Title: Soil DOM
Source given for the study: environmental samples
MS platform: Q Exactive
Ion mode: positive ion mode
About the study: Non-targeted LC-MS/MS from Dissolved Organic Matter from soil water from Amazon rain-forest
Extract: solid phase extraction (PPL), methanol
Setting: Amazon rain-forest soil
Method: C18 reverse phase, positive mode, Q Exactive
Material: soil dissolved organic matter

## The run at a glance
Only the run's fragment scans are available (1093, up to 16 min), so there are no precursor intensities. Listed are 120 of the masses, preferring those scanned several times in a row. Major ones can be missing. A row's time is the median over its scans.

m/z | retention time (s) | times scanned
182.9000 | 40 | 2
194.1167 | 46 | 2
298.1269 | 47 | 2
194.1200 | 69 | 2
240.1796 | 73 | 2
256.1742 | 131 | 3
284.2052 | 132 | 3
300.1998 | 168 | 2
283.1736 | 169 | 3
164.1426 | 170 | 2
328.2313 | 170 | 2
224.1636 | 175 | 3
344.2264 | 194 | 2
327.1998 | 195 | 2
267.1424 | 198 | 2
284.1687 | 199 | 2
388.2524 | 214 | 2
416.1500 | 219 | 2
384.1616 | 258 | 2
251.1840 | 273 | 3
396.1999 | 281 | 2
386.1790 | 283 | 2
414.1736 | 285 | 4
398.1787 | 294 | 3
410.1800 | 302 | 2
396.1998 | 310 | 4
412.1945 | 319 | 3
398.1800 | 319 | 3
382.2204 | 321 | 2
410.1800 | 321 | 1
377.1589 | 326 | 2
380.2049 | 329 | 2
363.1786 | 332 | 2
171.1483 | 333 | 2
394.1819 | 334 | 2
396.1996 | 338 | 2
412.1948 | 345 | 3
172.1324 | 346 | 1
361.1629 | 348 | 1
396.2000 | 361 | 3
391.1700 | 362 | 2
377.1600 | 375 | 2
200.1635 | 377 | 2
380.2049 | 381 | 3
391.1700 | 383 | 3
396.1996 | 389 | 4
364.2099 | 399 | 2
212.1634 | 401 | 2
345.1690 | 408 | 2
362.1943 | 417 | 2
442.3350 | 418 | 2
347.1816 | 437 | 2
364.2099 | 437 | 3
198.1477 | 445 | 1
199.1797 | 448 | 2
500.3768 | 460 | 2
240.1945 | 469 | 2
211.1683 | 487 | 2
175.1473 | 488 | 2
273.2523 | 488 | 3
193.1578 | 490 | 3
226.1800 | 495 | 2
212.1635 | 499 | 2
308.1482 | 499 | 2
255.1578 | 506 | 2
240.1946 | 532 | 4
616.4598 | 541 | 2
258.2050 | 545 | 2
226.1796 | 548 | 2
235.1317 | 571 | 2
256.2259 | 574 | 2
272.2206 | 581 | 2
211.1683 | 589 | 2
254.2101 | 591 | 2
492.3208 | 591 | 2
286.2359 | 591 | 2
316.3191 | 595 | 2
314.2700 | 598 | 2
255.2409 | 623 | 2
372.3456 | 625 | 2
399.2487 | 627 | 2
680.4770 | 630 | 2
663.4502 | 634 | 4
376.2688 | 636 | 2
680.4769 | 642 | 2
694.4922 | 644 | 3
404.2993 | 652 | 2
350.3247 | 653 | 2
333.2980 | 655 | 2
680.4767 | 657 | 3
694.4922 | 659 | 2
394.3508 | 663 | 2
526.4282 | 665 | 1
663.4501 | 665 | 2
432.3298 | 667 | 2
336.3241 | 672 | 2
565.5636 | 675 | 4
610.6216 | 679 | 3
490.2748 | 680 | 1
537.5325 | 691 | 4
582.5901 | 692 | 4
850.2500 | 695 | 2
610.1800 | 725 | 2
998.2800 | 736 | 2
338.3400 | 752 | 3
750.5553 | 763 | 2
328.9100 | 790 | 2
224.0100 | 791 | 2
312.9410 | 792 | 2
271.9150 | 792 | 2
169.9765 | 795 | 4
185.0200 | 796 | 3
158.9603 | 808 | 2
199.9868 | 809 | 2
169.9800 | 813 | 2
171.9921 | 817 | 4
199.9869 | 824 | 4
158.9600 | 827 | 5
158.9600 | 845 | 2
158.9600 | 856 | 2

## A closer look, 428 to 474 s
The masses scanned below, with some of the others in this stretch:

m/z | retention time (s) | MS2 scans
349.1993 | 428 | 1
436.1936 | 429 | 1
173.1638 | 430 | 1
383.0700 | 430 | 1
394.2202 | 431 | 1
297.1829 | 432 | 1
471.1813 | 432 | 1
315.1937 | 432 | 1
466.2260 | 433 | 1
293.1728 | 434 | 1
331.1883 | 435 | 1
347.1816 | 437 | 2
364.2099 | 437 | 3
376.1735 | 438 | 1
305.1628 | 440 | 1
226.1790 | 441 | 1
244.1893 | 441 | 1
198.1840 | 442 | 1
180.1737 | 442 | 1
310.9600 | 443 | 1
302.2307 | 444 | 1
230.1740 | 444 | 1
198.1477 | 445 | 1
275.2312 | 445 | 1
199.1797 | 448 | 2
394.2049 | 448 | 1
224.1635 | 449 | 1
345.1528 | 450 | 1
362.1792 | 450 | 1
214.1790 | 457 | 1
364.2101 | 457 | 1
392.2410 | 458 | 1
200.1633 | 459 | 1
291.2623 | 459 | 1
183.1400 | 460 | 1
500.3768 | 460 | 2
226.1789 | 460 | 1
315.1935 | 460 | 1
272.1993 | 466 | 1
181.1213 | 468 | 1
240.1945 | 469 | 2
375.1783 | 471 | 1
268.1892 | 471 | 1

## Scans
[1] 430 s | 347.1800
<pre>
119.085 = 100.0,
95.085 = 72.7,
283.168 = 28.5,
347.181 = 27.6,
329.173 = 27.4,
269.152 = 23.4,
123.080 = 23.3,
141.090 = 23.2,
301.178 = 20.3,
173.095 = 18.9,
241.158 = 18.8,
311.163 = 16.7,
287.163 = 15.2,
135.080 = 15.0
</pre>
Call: Small ions: 135.080 C9H11O+, 123.080 C8H11O+, 119.085 C9H11+, 95.085 C7H11+. Candidate ion formulas, none certain: C21H25F2O2+, score 0.09.

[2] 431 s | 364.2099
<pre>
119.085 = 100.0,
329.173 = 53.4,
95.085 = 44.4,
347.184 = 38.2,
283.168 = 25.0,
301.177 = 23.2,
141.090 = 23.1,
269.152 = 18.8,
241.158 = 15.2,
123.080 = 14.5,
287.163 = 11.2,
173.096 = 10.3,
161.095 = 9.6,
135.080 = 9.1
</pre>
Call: Likely formula C20H26O5 ([M+NH4]+, ion C20H30NO5+).
Fragment ions: 95.085 C7H11+; 119.085 C9H11+; 123.080 C8H11O+; 135.080 C9H11O+; 141.090 C8H13O2+; 161.095 C11H13O+; 173.096 C12H13O+; 241.158 C17H21O+; 269.152 C18H21O2+; 283.168 C19H23O2+; 287.163 C18H23O3+ (loss of C2H7NO2); 301.177 C19H25O3+ (loss of CH5NO2); 329.173 C20H25O4+ (loss of H2O + NH3); 347.184 C20H27O5+ (loss of NH3)

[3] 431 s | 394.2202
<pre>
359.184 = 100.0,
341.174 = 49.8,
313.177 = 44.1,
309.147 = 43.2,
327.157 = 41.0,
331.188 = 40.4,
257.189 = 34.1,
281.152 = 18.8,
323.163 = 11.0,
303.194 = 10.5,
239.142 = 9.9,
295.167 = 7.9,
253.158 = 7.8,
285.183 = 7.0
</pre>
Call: Likely formula C21H28O6 ([M+NH4]+, ion C21H32NO6+).
Fragment ions: 253.158 C18H21O+; 257.189 C18H25O+; 281.152 C19H21O2+; 285.183 C19H25O2+; 295.167 C20H23O2+; 303.194 C19H27O3+ (loss of C2H5NO3); 309.147 C20H21O3+; 313.177 C20H25O3+; 323.163 C21H23O3+; 327.157 C20H23O4+; 331.188 C20H27O4+ (loss of CH5NO2); 341.174 C21H25O4+ (loss of 2 H2O + NH3); 359.184 C21H27O5+ (loss of H2O + NH3)

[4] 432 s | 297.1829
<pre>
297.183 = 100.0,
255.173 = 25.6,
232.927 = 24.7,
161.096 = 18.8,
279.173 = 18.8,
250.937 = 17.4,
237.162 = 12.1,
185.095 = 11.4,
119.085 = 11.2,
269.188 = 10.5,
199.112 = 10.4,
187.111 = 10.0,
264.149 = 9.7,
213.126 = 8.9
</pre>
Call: Ion formula C20H25O2+; adduct and structure open.
Fragment ions: 119.085 C9H11+; 161.096 C11H13O+; 185.095 C13H13O+; 187.111 C13H15O+; 199.112 C14H15O+ (loss of C6H10O); 213.126 C15H17O+ (loss of C5H8O); 237.162 C18H21+ (loss of C2H4O2); 255.173 C18H23O+ (loss of C2H2O); 264.149 C19H20O+•; 269.188 C19H25O+ (loss of CO); 279.173 C20H23O+ (loss of H2O); 297.183 C20H25O2+ precursor

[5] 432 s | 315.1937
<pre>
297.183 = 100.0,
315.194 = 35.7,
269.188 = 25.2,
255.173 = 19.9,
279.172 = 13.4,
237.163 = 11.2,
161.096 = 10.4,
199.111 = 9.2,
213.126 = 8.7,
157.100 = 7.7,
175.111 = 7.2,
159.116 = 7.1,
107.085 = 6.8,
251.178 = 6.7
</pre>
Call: Ion formula C20H27O3+; adduct and structure open.
Fragment ions: 107.085 C8H11+; 157.100 C12H13+; 159.116 C12H15+; 161.096 C11H13O+; 175.111 C12H15O+; 199.111 C14H15O+; 213.126 C15H17O+; 237.163 C18H21+ (loss of C2H6O3); 251.178 C19H23+ (loss of CH2O2 + H2O); 255.173 C18H23O+ (loss of C2H4O2); 269.188 C19H25O+ (loss of CH2O2); 279.172 C20H23O+ (loss of 2 H2O); 297.183 C20H25O2+ (loss of H2O); 315.194 C20H27O3+ precursor

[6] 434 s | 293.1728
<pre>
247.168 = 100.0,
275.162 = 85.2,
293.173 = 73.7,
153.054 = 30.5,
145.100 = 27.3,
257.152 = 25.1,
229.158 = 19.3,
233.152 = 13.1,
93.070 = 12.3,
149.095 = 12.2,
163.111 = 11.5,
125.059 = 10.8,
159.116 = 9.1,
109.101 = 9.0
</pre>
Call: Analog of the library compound (CC(C(=O)O)=C1CCC2(C)CCC(O)C(C)C2C1=O); mass difference +26.0157, +C2H2. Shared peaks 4, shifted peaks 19. Likely C17H24O4, observed as [M+H]+. The formula is firmer than the structure.
Fragment ions: 93.070 C7H9+; 109.101 C8H13+; 145.100 C11H13+; 149.095 C10H13O+; 159.116 C12H15+; 163.111 C11H15O+; 229.158 C16H21O+ (loss of CH2O2 + H2O); 233.152 C15H21O2+ (loss of C2H4O2); 247.168 C16H23O2+ (loss of CH2O2); 257.152 C17H21O2+ (loss of 2 H2O); 275.162 C17H23O3+ (loss of H2O); 293.173 C17H25O4+ precursor

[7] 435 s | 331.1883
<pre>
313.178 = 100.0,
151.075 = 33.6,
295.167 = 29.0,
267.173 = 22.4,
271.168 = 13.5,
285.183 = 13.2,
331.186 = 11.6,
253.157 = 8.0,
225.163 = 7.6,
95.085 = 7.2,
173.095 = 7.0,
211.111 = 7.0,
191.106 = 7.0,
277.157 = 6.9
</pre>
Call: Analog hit: 5,9-dimethyltetracyclo[11.2.1.0,.0,]hexadecane-5,14-dicarboxylic acid | CC1(C(=O)O)CCCC2(C)C3CCC4CC3(CCC12)CC4C(=O)O | [M+H-H2O]+ | delta +13.9793 | +O -H2. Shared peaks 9, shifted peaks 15. That gives C20H27O4+. The scaffold is a hypothesis.
Fragment ions: 95.085 C7H11+; 151.075 C9H11O2+; 173.095 C12H13O+; 211.111 C15H15O+; 253.157 C18H21O+ (loss of C2H6O3); 267.173 C19H23O+ (loss of CH2O2 + H2O); 277.157 C20H21O+ (loss of 3 H2O); 285.183 C19H25O2+ (loss of CH2O2); 295.167 C20H23O2+ (loss of 2 H2O); 313.178 C20H25O3+ (loss of H2O); 331.186 C20H27O4+ precursor

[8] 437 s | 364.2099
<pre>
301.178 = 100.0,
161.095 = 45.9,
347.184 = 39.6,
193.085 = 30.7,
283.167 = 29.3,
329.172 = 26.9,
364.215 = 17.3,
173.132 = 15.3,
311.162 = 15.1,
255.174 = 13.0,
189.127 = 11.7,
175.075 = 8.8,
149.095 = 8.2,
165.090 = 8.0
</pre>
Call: Likely formula C20H26O5 ([M+NH4]+, ion C20H30NO5+).
Fragment ions: 149.095 C10H13O+; 161.095 C11H13O+; 165.090 C10H13O2+; 173.132 C13H17+; 175.075 C11H11O2+; 189.127 C13H17O+; 193.085 C11H13O3+; 255.174 C18H23O+; 283.167 C19H23O2+; 301.178 C19H25O3+ (loss of CH5NO2); 311.162 C20H23O3+ (loss of 2 H2O + NH3); 329.172 C20H25O4+ (loss of H2O + NH3); 347.184 C20H27O5+ (loss of NH3); 364.215 C20H30NO5+ precursor

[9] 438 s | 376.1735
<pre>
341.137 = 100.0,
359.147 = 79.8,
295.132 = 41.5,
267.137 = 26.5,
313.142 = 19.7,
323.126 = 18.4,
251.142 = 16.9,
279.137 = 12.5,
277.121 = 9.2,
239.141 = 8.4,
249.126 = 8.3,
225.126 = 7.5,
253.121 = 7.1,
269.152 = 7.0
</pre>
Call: Likely formula C20H22O6 ([M+NH4]+, ion C20H26NO6+).
Fragment ions: 225.126 C16H17O+; 239.141 C17H19O+; 249.126 C18H17O+; 251.142 C18H19O+; 253.121 C17H17O2+; 267.137 C18H19O2+; 269.152 C18H21O2+; 277.121 C19H17O2+; 279.137 C19H19O2+; 295.132 C19H19O3+; 313.142 C19H21O4+ (loss of CH5NO2); 323.126 C20H19O4+ (loss of 2 H2O + NH3); 341.137 C20H21O5+ (loss of H2O + NH3); 359.147 C20H23O6+ (loss of NH3)

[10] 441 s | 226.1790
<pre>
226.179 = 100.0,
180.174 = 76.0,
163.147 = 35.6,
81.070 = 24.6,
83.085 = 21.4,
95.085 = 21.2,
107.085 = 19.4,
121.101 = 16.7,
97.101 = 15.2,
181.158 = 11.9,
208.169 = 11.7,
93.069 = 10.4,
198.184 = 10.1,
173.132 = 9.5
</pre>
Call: Level 3: related to the [M+H-H2O]+ ion of Brassylic acid, O=C(O)CCCCCCCCCCCC(=O)O, with +HN -O (-0.9840 Da). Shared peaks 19, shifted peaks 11. That gives C13H24NO2+. Most simply O replaced by NH (such as acid to amide), position undetermined. Treat the relationship as a lead only.
Fragment ions: 81.070 C6H9+; 83.085 C6H11+; 93.069 C7H9+; 95.085 C7H11+; 97.101 C7H13+; 107.085 C8H11+; 121.101 C9H13+; 163.147 C12H19+ (loss of CH5NO2); 173.132 C13H17+ (loss of 2 H2O + NH3); 180.174 C12H22N+ (loss of CH2O2); 181.158 C12H21O+ (loss of CH3NO); 208.169 C13H22NO+ (loss of H2O); 226.179 C13H24NO2+ precursor

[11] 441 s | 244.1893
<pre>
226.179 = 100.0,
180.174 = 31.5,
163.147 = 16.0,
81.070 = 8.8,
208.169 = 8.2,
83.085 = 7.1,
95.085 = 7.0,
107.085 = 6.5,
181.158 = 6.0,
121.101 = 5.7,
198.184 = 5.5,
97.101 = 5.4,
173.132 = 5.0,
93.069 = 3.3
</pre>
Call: Likely formula C13H25NO3 ([M+H]+, ion C13H26NO3+). Class: Fatty Acyls.
Ranked candidates for C13H25NO3 [M+H]+: 13-amino-13-oxotridecanoic acid, NC(=O)CCCCCCCCCCCC(=O)O (in silico): 0.21; something else: 0.79
Fragment ions: 81.070 C6H9+; 83.085 C6H11+; 95.085 C7H11+; 97.101 C7H13+; 107.085 C8H11+; 121.101 C9H13+; 163.147 C12H19+; 173.132 C13H17+; 180.174 C12H22N+ (loss of CH2O2 + H2O); 181.158 C12H21O+ (loss of CH5NO2); 198.184 C12H24NO+ (loss of CH2O2); 208.169 C13H22NO+ (loss of 2 H2O); 226.179 C13H24NO2+ (loss of H2O)

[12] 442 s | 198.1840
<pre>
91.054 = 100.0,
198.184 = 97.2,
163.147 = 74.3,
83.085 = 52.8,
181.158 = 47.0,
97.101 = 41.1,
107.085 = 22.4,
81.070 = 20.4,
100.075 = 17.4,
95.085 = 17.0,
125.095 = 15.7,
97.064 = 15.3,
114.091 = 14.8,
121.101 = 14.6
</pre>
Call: Ion formula C12H24NO+; adduct and structure open.
Fragment ions: 81.070 C6H9+; 83.085 C6H11+; 91.054 C7H7+; 95.085 C7H11+; 97.064 C6H9O+; 97.101 C7H13+; 100.075 C5H10NO+ (loss of C7H14); 107.085 C8H11+; 114.091 C6H12NO+ (loss of C6H12); 121.101 C9H13+; 125.095 C8H13O+ (loss of C4H11N); 163.147 C12H19+ (loss of H2O + NH3); 181.158 C12H21O+ (loss of NH3); 198.184 C12H24NO+ precursor

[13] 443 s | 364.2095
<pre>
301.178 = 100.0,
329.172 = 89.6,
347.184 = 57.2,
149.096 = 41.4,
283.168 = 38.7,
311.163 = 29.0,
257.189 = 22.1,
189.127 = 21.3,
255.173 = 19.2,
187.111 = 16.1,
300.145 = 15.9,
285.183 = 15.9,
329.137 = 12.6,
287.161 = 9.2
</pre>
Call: Likely formula C20H26O5 ([M+NH4]+, ion C20H30NO5+).
Fragment ions: 149.096 C10H13O+; 187.111 C13H15O+; 189.127 C13H17O+; 255.173 C18H23O+; 257.189 C18H25O+; 283.168 C19H23O2+; 285.183 C19H25O2+ (loss of CH5NO3); 301.178 C19H25O3+ (loss of CH5NO2); 311.163 C20H23O3+ (loss of 2 H2O + NH3); 329.172 C20H25O4+ (loss of H2O + NH3); 347.184 C20H27O5+ (loss of NH3)

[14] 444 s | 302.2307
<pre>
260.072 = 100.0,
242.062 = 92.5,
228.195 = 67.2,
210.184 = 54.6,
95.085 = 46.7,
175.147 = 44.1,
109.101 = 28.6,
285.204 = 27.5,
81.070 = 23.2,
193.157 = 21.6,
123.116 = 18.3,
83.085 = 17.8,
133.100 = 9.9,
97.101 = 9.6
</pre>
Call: Ion formula C16H32NO4+; adduct and structure open.
Fragment ions: 81.070 C6H9+; 83.085 C6H11+; 95.085 C7H11+; 97.101 C7H13+; 109.101 C8H13+; 123.116 C9H15+; 133.100 C10H13+; 175.147 C13H19+; 193.157 C13H21O+; 210.184 C13H24NO+ (loss of C3H8O3); 228.195 C13H26NO2+ (loss of C3H6O2); 285.204 C16H29O4+ (loss of NH3)

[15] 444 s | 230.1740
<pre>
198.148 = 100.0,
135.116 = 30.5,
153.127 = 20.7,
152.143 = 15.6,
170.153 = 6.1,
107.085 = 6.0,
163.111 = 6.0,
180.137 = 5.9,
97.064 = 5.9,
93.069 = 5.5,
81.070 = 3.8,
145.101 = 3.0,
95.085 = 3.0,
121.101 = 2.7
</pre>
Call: Ion formula C12H24NO3+; adduct and structure open. Class: Fatty Acyls.
Fragment ions: 93.069 C7H9+; 97.064 C6H9O+; 107.085 C8H11+; 135.116 C10H15+; 152.143 C10H18N+ (loss of C2H6O3); 153.127 C10H17O+ (loss of C2H7NO2); 163.111 C11H15O+; 170.153 C10H20NO+ (loss of C2H4O2); 180.137 C11H18NO+; 198.148 C11H20NO2+ (loss of CH4O)

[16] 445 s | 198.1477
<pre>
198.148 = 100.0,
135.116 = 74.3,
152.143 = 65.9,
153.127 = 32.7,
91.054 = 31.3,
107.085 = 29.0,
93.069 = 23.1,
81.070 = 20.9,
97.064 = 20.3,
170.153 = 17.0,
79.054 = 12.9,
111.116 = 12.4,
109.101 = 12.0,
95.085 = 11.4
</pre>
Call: Ion formula C11H20NO2+; adduct and structure open.
Fragment ions: 79.054 C6H7+; 81.070 C6H9+; 91.054 C7H7+; 93.069 C7H9+; 95.085 C7H11+; 97.064 C6H9O+; 107.085 C8H11+ (loss of C3H9NO2); 109.101 C8H13+ (loss of C3H7NO2); 111.116 C8H15+ (loss of C3H5NO2); 135.116 C10H15+ (loss of CH5NO2); 152.143 C10H18N+ (loss of CH2O2); 153.127 C10H17O+ (loss of CH3NO); 170.153 C10H20NO+ (loss of CO); 198.148 C11H20NO2+ precursor

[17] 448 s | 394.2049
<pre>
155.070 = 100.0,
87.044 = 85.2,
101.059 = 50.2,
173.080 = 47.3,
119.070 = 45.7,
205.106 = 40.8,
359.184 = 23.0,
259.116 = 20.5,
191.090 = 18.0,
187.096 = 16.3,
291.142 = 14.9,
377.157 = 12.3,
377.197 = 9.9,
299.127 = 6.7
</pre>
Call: Likely formula C17H28O9 ([M+NH4]+, ion C17H32NO9+). Class: Carboxylic acids and derivatives.
Fragment ions: 87.044 C4H7O2+; 101.059 C5H9O2+; 119.070 C5H11O3+; 155.070 C8H11O3+; 173.080 C8H13O4+; 187.096 C9H15O4+; 191.090 C8H15O5+; 205.106 C9H17O5+; 259.116 C12H19O6+; 291.142 C13H23O7+

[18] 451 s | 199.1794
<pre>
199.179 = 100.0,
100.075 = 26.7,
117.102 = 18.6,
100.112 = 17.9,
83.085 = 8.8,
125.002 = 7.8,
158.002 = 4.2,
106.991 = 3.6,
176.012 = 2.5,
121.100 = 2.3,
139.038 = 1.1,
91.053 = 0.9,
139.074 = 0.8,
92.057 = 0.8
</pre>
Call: Likely formula C11H22N2O ([M+H]+, ion C11H23N2O+).
Fragment ions: 83.085 C6H11+; 100.075 C5H10NO+ (loss of C6H13N); 100.112 C6H14N+ (loss of C5H9NO); 117.102 C5H13N2O+ (loss of C6H10); 121.100 C9H13+; 199.179 C11H23N2O+ precursor

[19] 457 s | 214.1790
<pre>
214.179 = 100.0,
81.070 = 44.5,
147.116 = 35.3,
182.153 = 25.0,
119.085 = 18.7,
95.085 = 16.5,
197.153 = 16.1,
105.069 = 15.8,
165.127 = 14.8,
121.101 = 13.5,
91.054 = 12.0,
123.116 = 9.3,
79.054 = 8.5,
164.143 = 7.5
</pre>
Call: Ion formula C12H24NO2+; adduct and structure open.
Fragment ions: 79.054 C6H7+; 81.070 C6H9+; 91.054 C7H7+; 95.085 C7H11+; 105.069 C8H9+; 119.085 C9H11+; 121.101 C9H13+; 123.116 C9H15+ (loss of C3H9NO2); 147.116 C11H15+; 164.143 C11H18N+; 165.127 C11H17O+; 182.153 C11H20NO+ (loss of CH4O); 197.153 C12H21O2+ (loss of NH3); 214.179 C12H24NO2+ precursor

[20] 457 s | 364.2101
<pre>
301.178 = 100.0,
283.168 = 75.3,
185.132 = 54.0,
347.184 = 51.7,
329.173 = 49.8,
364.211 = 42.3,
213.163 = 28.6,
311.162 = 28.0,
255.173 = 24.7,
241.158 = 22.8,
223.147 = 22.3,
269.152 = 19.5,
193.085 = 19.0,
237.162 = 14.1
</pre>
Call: Likely formula C20H26O5 ([M+NH4]+, ion C20H30NO5+).
Fragment ions: 185.132 C14H17+; 193.085 C11H13O3+; 213.163 C16H21+; 223.147 C17H19+; 237.162 C18H21+; 241.158 C17H21O+; 255.173 C18H23O+; 269.152 C18H21O2+; 283.168 C19H23O2+; 301.178 C19H25O3+ (loss of CH5NO2); 311.162 C20H23O3+ (loss of 2 H2O + NH3); 329.173 C20H25O4+ (loss of H2O + NH3); 347.184 C20H27O5+ (loss of NH3); 364.211 C20H30NO5+ precursor

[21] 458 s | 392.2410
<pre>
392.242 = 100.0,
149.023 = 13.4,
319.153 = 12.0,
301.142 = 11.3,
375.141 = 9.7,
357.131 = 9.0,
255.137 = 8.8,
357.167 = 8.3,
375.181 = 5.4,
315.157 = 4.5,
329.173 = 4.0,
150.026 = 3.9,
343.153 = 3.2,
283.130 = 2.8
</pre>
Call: Ion formula probably C22H34NO5+.

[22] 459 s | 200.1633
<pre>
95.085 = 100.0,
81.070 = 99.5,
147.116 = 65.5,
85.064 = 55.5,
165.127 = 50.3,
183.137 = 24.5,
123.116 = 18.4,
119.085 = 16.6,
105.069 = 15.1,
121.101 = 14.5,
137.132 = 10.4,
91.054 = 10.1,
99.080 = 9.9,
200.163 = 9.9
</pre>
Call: Ion formula C11H22NO2+; adduct and structure open.
Fragment ions: 81.070 C6H9+; 85.064 C5H9O+; 91.054 C7H7+; 95.085 C7H11+; 99.080 C6H11O+; 105.069 C8H9+; 119.085 C9H11+; 121.101 C9H13+; 123.116 C9H15+ (loss of C2H7NO2); 137.132 C10H17+ (loss of CH5NO2); 147.116 C11H15+ (loss of 2 H2O + NH3); 165.127 C11H17O+ (loss of H2O + NH3); 183.137 C11H19O2+ (loss of NH3); 200.163 C11H22NO2+ precursor

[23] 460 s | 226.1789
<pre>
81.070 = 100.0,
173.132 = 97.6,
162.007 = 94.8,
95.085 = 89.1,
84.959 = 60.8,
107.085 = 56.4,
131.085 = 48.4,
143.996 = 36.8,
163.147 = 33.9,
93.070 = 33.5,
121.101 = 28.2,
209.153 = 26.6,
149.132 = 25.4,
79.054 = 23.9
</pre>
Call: Ion formula C13H24NO2+; adduct and structure open.
Fragment ions: 79.054 C6H7+; 81.070 C6H9+; 93.070 C7H9+; 95.085 C7H11+; 107.085 C8H11+; 121.101 C9H13+; 131.085 C10H11+; 149.132 C11H17+ (loss of C2H7NO2); 163.147 C12H19+ (loss of CH5NO2); 173.132 C13H17+ (loss of 2 H2O + NH3); 209.153 C13H21O2+ (loss of NH3)

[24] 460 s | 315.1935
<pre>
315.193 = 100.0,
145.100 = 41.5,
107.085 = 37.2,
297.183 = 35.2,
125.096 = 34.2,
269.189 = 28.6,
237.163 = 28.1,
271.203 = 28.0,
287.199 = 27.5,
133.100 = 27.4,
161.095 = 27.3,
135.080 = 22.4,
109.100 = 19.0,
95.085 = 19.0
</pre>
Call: Ion formula C20H27O3+; adduct and structure open.
Fragment ions: 95.085 C7H11+; 107.085 C8H11+; 109.100 C8H13+; 125.096 C8H13O+; 133.100 C10H13+; 135.080 C9H11O+; 145.100 C11H13+; 161.095 C11H13O+; 237.163 C18H21+ (loss of C2H6O3); 269.189 C19H25O+ (loss of CH2O2); 271.203 C19H27O+ (loss of CO2); 287.199 C19H27O2+ (loss of CO); 297.183 C20H25O2+ (loss of H2O); 315.193 C20H27O3+ precursor

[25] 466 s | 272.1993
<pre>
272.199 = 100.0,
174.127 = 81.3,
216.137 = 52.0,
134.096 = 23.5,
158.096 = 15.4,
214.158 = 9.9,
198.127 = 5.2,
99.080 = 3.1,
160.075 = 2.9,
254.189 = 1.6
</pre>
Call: Likely formula C18H25NO ([M+H]+, ion C18H26NO+).
Fragment ions: 134.096 C9H12N+; 158.096 C11H12N+; 174.127 C12H16N+ (loss of C6H10O); 198.127 C14H16N+ (loss of C4H10O); 214.158 C15H20N+ (loss of C3H6O); 216.137 C14H18NO+ (loss of C4H8); 272.199 C18H26NO+ precursor

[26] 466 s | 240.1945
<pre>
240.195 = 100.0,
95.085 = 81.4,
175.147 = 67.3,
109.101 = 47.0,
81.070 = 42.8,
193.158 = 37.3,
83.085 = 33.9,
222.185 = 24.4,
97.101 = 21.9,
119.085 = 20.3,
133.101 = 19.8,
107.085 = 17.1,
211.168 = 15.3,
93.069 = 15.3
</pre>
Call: Ion formula C14H26NO2+; adduct and structure open.
Fragment ions: 81.070 C6H9+; 83.085 C6H11+; 93.069 C7H9+; 95.085 C7H11+; 97.101 C7H13+; 107.085 C8H11+; 109.101 C8H13+; 119.085 C9H11+; 175.147 C13H19+; 193.158 C13H21O+ (loss of CH5NO); 211.168 C13H23O2+ (loss of CH3N); 222.185 C14H24NO+ (loss of H2O); 240.195 C14H26NO2+ precursor

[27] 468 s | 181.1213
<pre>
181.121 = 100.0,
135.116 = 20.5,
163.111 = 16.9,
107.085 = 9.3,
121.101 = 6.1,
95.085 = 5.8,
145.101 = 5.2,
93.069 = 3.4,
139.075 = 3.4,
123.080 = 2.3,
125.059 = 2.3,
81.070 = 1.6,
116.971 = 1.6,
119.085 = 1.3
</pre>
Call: C11H16O2, seen as [M+H]+. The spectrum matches Dihydroactinidiolide, CC1(C)CCCC2(C)OC(=O)C=C12 (MSI level 2). Belongs to Organoheterocyclic compounds > Benzofurans.
Fragment ions: 81.070 C6H9+; 93.069 C7H9+ (loss of C4H8O2); 95.085 C7H11+ (loss of C4H6O2); 107.085 C8H11+ (loss of C3H6O2); 119.085 C9H11+ (loss of C2H6O2); 121.101 C9H13+ (loss of C2H4O2); 123.080 C8H11O+ (loss of C3H6O); 125.059 C7H9O2+ (loss of C4H8); 135.116 C10H15+ (loss of CH2O2); 139.075 C8H11O2+ (loss of C3H6); 145.101 C11H13+ (loss of 2 H2O); 163.111 C11H15O+ (loss of H2O); 181.121 C11H17O2+ precursor

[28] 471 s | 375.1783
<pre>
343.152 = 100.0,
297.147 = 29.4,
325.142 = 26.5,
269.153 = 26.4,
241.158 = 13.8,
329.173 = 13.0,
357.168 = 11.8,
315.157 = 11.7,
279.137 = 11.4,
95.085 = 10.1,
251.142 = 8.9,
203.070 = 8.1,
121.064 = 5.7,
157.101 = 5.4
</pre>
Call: Ion formula C21H27O6+; adduct and structure open.
Fragment ions: 95.085 C7H11+; 121.064 C8H9O+; 157.101 C12H13+; 203.070 C12H11O3+; 241.158 C17H21O+; 251.142 C18H19O+; 269.153 C18H21O2+; 279.137 C19H19O2+; 297.147 C19H21O3+ (loss of C2H6O3); 315.157 C19H23O4+ (loss of C2H4O2); 325.142 C20H21O4+; 329.173 C20H25O4+ (loss of CH2O2); 343.152 C20H23O5+ (loss of CH4O); 357.168 C21H25O5+ (loss of H2O)

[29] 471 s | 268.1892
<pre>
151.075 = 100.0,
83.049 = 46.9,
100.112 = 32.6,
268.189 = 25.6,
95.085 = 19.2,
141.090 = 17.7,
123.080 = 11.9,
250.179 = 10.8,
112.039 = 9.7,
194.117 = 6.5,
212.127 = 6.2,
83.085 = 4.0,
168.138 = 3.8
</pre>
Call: Ion formula C15H26NO3+; adduct and structure open.
Fragment ions: 83.049 C5H7O+; 95.085 C7H11+; 100.112 C6H14N+; 112.039 C5H6NO2+; 123.080 C8H11O+; 141.090 C8H13O2+; 151.075 C9H11O2+; 194.117 C11H16NO2+ (loss of C4H10O); 212.127 C11H18NO3+ (loss of C4H8); 250.179 C15H24NO2+ (loss of H2O); 268.189 C15H26NO3+ precursor

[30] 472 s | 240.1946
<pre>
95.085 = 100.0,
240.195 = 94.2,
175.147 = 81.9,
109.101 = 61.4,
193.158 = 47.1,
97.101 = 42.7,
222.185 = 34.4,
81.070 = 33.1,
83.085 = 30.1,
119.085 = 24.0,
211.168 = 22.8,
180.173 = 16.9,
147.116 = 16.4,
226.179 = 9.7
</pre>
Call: Ion formula C14H26NO2+; adduct and structure open.
Fragment ions: 81.070 C6H9+; 83.085 C6H11+; 95.085 C7H11+; 97.101 C7H13+; 109.101 C8H13+; 119.085 C9H11+; 147.116 C11H15+; 175.147 C13H19+; 180.173 C12H22N+ (loss of C2H4O2); 193.158 C13H21O+ (loss of CH5NO); 211.168 C13H23O2+ (loss of CH3N); 222.185 C14H24NO+ (loss of H2O); 226.179 C13H24NO2+ (loss of CH2); 240.195 C14H26NO2+ precursor

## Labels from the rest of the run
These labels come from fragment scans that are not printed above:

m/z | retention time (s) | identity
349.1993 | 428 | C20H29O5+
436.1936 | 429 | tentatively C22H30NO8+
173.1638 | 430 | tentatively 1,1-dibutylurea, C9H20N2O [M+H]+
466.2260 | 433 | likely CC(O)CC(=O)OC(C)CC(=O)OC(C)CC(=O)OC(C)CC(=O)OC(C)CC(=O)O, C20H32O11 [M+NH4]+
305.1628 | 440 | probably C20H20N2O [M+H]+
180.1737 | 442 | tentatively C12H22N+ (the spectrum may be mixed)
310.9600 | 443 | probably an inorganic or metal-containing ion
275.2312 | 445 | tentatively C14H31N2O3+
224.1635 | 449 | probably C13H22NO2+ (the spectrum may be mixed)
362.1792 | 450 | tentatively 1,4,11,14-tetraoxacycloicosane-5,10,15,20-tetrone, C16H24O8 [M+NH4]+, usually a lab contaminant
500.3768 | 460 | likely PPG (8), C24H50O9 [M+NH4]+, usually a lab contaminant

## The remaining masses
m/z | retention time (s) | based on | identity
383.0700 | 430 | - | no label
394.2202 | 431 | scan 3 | probably C21H28O6 [M+NH4]+
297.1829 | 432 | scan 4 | C20H25O2+
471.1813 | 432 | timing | probably [M+Na]+ of the molecule that gives 466.2260 (C20H32O11)
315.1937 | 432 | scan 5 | C20H27O3+
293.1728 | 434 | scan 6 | probably C17H24O4 [M+H]+
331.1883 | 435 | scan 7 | C20H27O4+
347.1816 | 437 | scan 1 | no label
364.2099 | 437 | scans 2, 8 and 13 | probably C20H26O5 [M+NH4]+
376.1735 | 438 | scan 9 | probably C20H22O6 [M+NH4]+
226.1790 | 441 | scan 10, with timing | probably [M+H-H2O]+ of the molecule that gives 244.1893 (C13H25NO3)
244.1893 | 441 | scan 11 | probably C13H25NO3 [M+H]+
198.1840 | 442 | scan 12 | C12H24NO+
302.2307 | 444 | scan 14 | C16H32NO4+
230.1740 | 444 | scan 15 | C12H24NO3+
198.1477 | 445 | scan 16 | C11H20NO2+
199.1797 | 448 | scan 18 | probably C11H22N2O [M+H]+
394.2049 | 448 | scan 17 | probably C17H28O9 [M+NH4]+
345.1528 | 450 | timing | probably [M+H]+ of the molecule that gives 362.1792 (C16H24O8), usually a lab contaminant
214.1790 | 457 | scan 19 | C12H24NO2+
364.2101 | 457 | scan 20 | probably C20H26O5 [M+NH4]+
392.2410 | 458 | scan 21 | tentatively C22H34NO5+
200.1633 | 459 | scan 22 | C11H22NO2+
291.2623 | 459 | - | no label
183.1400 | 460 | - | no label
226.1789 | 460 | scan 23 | C13H24NO2+
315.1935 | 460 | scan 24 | C20H27O3+
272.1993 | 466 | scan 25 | probably C18H25NO [M+H]+
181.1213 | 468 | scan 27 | putatively Dihydroactinidiolide, C11H16O2 [M+H]+
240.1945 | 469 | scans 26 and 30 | C14H26NO2+
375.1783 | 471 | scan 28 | C21H27O6+
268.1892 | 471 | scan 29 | C15H26NO3+

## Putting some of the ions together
- At 433 s, 2 masses probably come from one molecule, likely CC(O)CC(=O)OC(C)CC(=O)OC(C)CC(=O)OC(C)CC(=O)OC(C)CC(=O)O (C20H32O11): 466.2260 [M+NH4]+ and 471.1813 [M+Na]+.
- At 441 s, 2 masses probably come from one molecule, C13H25NO3: 244.1893 [M+H]+ and 226.1790 [M+H-H2O]+.
- At 450 s, 2 masses probably come from one molecule, tentatively 1,4,11,14-tetraoxacycloicosane-5,10,15,20-tetrone (C16H24O8), usually a lab contaminant: 362.1792 [M+NH4]+ and 345.1528 [M+H]+.